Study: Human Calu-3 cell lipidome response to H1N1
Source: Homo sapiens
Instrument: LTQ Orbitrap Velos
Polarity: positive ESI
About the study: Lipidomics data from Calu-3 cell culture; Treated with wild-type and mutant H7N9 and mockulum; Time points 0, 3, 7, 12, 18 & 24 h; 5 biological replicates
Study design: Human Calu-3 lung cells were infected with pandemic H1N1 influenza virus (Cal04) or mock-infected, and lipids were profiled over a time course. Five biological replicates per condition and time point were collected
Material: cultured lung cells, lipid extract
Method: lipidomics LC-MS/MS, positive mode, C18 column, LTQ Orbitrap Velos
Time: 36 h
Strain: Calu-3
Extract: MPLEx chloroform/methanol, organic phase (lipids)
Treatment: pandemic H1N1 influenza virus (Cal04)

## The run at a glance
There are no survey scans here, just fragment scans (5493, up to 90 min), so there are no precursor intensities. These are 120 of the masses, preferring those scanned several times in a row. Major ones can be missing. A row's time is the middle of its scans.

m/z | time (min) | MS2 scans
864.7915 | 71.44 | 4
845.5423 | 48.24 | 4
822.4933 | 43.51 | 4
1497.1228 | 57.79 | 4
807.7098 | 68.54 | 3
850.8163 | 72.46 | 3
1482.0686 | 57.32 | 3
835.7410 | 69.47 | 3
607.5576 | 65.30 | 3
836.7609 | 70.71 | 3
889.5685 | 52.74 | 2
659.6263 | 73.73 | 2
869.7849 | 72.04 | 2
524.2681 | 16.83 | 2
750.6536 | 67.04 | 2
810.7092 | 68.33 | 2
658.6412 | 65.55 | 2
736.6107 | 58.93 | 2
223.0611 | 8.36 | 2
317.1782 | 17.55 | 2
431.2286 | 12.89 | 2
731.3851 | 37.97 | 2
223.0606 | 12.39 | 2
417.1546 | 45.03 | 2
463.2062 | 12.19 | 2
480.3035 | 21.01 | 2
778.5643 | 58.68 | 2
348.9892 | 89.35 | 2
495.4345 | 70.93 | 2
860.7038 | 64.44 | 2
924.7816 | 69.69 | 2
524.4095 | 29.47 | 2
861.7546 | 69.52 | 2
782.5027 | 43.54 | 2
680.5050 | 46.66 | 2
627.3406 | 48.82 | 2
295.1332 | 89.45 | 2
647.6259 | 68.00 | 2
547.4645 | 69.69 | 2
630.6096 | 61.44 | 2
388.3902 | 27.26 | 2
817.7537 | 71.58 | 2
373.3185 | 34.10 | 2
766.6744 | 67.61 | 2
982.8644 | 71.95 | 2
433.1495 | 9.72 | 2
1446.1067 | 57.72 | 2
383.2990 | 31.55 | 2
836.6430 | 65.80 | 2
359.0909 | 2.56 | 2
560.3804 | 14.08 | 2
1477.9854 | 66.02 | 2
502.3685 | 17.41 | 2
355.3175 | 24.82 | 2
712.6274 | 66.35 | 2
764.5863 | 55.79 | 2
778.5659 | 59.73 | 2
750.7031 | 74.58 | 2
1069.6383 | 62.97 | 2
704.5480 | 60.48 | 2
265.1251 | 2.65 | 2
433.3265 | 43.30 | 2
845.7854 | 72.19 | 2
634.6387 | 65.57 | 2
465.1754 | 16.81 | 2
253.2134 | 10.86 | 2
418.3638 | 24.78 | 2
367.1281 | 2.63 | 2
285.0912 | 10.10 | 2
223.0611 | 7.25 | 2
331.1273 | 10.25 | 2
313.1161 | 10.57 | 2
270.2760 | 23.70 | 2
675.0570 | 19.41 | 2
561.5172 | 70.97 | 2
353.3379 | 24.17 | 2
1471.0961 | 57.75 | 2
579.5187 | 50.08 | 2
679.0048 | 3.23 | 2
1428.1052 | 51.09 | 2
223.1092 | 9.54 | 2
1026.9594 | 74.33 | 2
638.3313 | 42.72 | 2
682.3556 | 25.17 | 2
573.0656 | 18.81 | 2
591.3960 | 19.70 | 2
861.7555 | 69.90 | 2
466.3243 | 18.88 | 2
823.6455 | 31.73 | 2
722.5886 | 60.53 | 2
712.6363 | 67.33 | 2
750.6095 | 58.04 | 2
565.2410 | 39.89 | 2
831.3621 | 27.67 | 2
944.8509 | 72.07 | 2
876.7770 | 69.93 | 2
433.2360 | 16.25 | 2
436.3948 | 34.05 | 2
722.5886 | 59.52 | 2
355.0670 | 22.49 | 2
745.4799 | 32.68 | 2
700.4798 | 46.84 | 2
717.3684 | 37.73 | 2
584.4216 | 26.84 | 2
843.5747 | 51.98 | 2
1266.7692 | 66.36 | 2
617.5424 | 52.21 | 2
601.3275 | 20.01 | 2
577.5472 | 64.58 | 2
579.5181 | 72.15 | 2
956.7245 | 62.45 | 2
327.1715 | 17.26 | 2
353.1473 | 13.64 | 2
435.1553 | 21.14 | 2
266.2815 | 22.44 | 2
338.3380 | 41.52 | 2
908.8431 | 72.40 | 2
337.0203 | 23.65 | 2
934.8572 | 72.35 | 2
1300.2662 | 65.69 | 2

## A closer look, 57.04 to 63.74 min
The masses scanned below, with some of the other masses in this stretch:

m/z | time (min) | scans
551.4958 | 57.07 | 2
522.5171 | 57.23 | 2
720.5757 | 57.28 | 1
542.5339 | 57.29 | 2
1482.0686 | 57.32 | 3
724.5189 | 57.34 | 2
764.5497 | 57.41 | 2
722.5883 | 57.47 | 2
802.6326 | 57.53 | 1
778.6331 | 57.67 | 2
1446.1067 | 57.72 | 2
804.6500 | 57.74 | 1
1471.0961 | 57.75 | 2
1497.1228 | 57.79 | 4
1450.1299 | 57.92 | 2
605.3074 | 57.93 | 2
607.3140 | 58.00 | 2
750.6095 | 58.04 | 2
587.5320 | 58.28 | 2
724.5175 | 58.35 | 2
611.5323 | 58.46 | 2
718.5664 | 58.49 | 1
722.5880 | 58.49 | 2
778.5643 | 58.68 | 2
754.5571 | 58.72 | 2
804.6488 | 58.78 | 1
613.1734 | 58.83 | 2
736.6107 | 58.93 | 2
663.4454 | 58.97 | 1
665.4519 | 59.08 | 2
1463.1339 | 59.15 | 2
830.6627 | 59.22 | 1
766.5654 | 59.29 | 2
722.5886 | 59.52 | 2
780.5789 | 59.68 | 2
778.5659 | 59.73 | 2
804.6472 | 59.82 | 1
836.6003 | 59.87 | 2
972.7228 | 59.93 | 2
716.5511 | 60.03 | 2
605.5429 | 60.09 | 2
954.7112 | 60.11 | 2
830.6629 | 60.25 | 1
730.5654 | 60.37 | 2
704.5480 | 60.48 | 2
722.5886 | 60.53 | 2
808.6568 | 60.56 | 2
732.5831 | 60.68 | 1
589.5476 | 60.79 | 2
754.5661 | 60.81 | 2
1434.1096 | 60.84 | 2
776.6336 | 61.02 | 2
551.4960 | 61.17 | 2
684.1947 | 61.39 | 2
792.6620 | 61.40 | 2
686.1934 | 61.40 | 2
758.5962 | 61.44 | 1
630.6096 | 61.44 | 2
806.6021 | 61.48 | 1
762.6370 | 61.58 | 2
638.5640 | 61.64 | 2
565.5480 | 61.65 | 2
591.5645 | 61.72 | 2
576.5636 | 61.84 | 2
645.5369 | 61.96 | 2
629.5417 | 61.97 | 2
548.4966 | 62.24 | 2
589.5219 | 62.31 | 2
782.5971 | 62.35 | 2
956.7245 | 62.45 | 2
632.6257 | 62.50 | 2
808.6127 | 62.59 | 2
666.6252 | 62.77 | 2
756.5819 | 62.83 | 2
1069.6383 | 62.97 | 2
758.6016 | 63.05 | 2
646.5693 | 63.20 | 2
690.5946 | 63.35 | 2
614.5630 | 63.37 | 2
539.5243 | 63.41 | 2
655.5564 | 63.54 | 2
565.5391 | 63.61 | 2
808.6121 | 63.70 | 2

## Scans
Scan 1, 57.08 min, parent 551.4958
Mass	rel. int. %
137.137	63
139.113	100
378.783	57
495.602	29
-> Ion formula probably C35H65O4+. The selected precursor is its M+2 isotope peak.

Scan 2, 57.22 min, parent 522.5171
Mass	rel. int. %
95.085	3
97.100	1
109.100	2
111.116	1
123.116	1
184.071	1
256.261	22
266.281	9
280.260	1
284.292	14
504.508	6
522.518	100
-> Precursor loses H2O to 504.508. Fragments with one fitting formula: 95.085 C7H11+. No confident formula. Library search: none.

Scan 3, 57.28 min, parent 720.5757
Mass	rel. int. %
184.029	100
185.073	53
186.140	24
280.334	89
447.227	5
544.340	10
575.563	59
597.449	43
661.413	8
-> Ion formula probably C43H78NO7+. A better scan would help confirm this. Some main peaks are unassigned, so the spectrum may be mixed.

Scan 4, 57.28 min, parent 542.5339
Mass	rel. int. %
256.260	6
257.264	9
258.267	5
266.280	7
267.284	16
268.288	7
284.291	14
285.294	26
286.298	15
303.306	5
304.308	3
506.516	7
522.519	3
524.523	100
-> Precursor loses H2O to 524.523. No confident formula. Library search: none.

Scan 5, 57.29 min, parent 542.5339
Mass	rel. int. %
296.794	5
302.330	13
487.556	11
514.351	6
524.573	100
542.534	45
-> Likely inorganic or metal-containing ion. (p = 0.65)

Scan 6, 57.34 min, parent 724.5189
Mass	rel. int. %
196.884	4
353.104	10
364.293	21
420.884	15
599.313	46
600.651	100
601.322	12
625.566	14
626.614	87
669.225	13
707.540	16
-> Ion formula probably C41H73NO7P+. The selected precursor is its M+2 isotope peak.

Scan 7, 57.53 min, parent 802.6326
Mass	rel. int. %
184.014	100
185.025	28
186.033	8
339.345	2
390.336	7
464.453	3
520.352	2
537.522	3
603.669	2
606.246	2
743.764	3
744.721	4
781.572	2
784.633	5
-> Ion formula probably C45H89NO8P+. (p = 0.78). Class: Glycerophospholipids. A better scan would help confirm this.
Peak formulas, by exact mass:
m/z 390.336 C25H44NO2+

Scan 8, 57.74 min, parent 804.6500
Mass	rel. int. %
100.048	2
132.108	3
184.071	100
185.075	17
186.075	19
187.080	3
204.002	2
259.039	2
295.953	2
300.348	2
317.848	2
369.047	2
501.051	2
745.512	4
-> Composition C45H91NO8P+; not identified further.

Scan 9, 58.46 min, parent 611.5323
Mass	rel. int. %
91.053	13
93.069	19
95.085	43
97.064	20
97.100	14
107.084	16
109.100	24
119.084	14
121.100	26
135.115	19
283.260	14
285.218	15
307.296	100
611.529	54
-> Fragments with one fitting formula: 95.085 C7H11+. No confident formula. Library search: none.

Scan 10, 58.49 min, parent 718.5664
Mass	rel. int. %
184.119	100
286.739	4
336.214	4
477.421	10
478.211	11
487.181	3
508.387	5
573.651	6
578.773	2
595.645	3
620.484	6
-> Ion formula probably C40H79NO7P+. The selected precursor is its M+2 isotope peak.

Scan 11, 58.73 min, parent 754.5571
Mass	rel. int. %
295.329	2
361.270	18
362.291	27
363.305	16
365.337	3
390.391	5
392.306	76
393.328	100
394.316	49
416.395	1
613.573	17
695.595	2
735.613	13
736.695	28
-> Formula candidates: C41H76N3O9+ 0.11. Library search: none.

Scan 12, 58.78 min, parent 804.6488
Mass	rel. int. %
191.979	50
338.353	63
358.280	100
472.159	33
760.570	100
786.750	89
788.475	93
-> Ion formula probably C45H91NO8P+.

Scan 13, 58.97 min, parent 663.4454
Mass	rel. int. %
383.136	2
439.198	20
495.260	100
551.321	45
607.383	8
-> Formula candidates: C38H63O9+ 0.54. If right, neutral C38H62O9, [M+H]+. If C38H63O9+: fragments: 607.383 C34H55O9+, 551.321 C30H47O9+, 495.260 C26H39O9+, 439.198 C22H31O9+. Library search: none.

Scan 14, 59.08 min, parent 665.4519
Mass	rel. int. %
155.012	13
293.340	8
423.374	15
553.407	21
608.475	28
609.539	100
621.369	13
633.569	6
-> Ion formula probably C42H64O4P+. The selected precursor is its M+2 isotope peak.

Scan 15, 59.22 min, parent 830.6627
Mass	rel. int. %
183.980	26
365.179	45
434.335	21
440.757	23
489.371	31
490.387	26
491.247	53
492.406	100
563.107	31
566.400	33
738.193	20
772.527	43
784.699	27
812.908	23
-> Tentatively the lipid PE 42:1 (C47H92NO8P, [M+H]+).

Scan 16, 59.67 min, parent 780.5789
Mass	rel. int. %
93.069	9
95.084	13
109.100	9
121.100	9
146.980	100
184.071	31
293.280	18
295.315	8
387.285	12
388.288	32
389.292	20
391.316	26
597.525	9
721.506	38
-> Ion formula probably C45H81NO7P+. The selected precursor is its M+2 isotope peak.

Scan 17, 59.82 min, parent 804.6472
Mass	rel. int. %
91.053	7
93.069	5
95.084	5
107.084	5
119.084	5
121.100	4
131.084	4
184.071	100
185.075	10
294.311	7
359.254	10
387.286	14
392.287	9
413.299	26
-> Ion formula probably C45H91NO8P+. A better scan would help confirm this.

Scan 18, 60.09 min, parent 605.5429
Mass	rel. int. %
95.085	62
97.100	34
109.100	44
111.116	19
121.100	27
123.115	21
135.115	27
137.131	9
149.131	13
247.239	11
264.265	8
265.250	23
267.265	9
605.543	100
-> Ion formula probably C39H71O4+. The selected precursor is its M+2 isotope peak.

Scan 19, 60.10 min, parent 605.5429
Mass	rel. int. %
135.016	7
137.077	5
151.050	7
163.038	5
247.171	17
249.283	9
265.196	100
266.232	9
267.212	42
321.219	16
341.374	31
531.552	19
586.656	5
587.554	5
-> Ion formula probably C39H71O4+.

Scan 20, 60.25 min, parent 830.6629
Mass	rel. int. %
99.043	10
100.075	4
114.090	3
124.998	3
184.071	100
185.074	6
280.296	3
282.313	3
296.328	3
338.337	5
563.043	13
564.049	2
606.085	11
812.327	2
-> Ion formula probably C47H93NO8P+.

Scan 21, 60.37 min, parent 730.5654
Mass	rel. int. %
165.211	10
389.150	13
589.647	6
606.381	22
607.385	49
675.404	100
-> Ion formula probably C41H79NO7P+. The selected precursor is its M+2 isotope peak.

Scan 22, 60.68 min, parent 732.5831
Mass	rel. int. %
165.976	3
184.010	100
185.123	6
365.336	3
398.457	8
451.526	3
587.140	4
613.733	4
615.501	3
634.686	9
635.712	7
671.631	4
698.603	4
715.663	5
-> Ion formula probably C41H81NO7P+. The selected precursor is its M+2 isotope peak.

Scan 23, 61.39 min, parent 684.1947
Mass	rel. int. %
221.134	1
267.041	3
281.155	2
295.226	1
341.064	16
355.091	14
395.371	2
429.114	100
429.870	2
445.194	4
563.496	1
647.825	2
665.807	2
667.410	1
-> Likely siloxane background ion. A better scan would help confirm this. (p = 0.93)

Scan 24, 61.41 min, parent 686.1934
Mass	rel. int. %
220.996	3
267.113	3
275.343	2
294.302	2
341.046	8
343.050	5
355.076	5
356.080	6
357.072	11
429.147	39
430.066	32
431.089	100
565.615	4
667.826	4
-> Ion formula probably C29H36NO18+. (p = 0.55).
Peak formulas, by exact mass:
m/z 430.066 C9H20NO18+
m/z 343.050 C10H15O13+

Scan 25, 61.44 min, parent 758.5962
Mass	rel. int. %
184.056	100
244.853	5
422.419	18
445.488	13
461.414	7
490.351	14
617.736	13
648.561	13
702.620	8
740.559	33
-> Ion formula probably C43H83NO7P+. The selected precursor is its M+2 isotope peak.

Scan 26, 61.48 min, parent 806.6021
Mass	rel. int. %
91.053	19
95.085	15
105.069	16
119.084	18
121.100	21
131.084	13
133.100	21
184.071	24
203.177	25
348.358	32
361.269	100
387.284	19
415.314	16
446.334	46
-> Fragments with one fitting formula: 95.085 C7H11+. No confident formula. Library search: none.

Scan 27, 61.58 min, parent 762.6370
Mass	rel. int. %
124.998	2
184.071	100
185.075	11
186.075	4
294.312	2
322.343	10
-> Composition C43H89NO7P+; not identified further. A better scan would help confirm this.

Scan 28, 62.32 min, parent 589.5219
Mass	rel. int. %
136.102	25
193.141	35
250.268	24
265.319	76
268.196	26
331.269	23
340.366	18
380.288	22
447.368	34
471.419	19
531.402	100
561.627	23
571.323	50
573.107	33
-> Ion formula probably C38H69O4+. A better scan would help confirm this.

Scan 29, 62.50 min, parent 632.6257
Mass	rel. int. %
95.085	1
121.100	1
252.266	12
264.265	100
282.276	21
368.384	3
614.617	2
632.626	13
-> Ion formula probably C42H80NO2+. The selected precursor is its M+2 isotope peak.

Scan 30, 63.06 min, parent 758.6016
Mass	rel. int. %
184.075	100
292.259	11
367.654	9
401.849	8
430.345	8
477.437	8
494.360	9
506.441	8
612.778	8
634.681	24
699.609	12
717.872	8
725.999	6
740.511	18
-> Ion formula probably C43H85NO7P+. A better scan would help confirm this. (p = 0.75).
Peak formulas, by exact mass:
m/z 494.360 C25H53NO6P+
m/z 430.345 C24H49NO3P+
m/z 184.075 C12H10NO+

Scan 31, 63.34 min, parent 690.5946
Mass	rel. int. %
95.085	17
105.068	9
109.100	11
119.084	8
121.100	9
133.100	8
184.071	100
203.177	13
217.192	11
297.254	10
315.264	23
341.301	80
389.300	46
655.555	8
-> Likely inorganic or metal-containing ion. A better scan would help confirm this. (p = 0.78)

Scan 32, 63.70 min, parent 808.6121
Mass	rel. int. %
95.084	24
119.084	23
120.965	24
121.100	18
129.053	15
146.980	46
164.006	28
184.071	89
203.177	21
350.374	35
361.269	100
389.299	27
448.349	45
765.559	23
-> No confident formula. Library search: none.

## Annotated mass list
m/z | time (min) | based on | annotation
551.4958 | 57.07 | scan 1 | perhaps an isotope peak of C35H65O4+
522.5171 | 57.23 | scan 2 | no label
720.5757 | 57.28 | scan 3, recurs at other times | tentatively C43H78NO7+ (the spectrum may be mixed) (perhaps background, or a peak's tail)
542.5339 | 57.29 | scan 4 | no label
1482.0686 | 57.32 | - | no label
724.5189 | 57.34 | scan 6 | perhaps an isotope peak of C41H73NO7P+
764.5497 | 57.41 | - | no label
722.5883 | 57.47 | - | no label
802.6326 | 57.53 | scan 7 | tentatively C45H89NO8P+
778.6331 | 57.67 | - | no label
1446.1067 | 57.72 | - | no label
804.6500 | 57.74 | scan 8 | probably C45H91NO8P+
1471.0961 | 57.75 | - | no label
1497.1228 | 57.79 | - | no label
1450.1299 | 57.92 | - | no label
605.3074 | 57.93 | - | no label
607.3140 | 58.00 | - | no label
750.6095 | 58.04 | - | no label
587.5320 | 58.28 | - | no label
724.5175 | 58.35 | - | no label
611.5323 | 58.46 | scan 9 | no label
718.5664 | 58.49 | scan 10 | perhaps an isotope peak of C40H79NO7P+
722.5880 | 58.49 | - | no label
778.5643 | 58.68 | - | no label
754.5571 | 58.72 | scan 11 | no label
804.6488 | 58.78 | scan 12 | tentatively C45H91NO8P+
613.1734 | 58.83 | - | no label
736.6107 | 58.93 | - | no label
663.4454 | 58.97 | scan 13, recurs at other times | no label (perhaps background, or a peak's tail)
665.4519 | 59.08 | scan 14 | perhaps an isotope peak of C42H64O4P+
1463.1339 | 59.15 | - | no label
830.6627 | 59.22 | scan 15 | tentatively PE 42:1, C47H92NO8P [M+H]+
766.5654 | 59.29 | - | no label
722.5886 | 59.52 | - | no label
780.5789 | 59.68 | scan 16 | perhaps an isotope peak of C45H81NO7P+
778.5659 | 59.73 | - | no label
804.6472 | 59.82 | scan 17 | tentatively C45H91NO8P+
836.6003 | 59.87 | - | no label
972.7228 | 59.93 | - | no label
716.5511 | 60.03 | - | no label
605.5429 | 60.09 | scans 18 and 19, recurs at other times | perhaps an isotope peak of C39H71O4+ (perhaps background, or a peak's tail)
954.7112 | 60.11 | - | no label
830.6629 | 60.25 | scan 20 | tentatively C47H93NO8P+
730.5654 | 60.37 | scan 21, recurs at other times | perhaps an isotope peak of C41H79NO7P+ (perhaps background, or a peak's tail)
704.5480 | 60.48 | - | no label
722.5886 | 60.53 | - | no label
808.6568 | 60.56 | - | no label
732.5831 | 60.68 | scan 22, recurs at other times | perhaps an isotope peak of C41H81NO7P+ (perhaps background, or a peak's tail)
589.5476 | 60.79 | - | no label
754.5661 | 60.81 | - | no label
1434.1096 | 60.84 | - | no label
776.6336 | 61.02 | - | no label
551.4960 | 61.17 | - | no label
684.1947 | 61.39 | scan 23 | probably a siloxane background ion
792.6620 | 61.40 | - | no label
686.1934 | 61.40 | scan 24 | tentatively C29H36NO18+
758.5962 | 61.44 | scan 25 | perhaps an isotope peak of C43H83NO7P+
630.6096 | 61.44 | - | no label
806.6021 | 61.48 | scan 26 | no label
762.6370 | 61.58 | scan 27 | probably C43H89NO7P+
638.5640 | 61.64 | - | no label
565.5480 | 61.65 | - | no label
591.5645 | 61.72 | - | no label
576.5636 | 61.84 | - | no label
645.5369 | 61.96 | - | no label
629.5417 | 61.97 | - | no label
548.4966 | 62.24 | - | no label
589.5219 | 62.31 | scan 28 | tentatively C38H69O4+
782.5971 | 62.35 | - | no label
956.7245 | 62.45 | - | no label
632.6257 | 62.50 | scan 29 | perhaps an isotope peak of C42H80NO2+
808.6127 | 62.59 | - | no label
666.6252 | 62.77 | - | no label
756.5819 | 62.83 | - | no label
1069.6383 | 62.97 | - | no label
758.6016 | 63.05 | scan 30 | tentatively C43H85NO7P+
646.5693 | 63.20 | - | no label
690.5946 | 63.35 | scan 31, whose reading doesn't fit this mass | no label
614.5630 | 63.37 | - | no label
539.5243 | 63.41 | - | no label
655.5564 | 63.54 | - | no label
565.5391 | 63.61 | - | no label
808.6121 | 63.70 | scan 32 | no label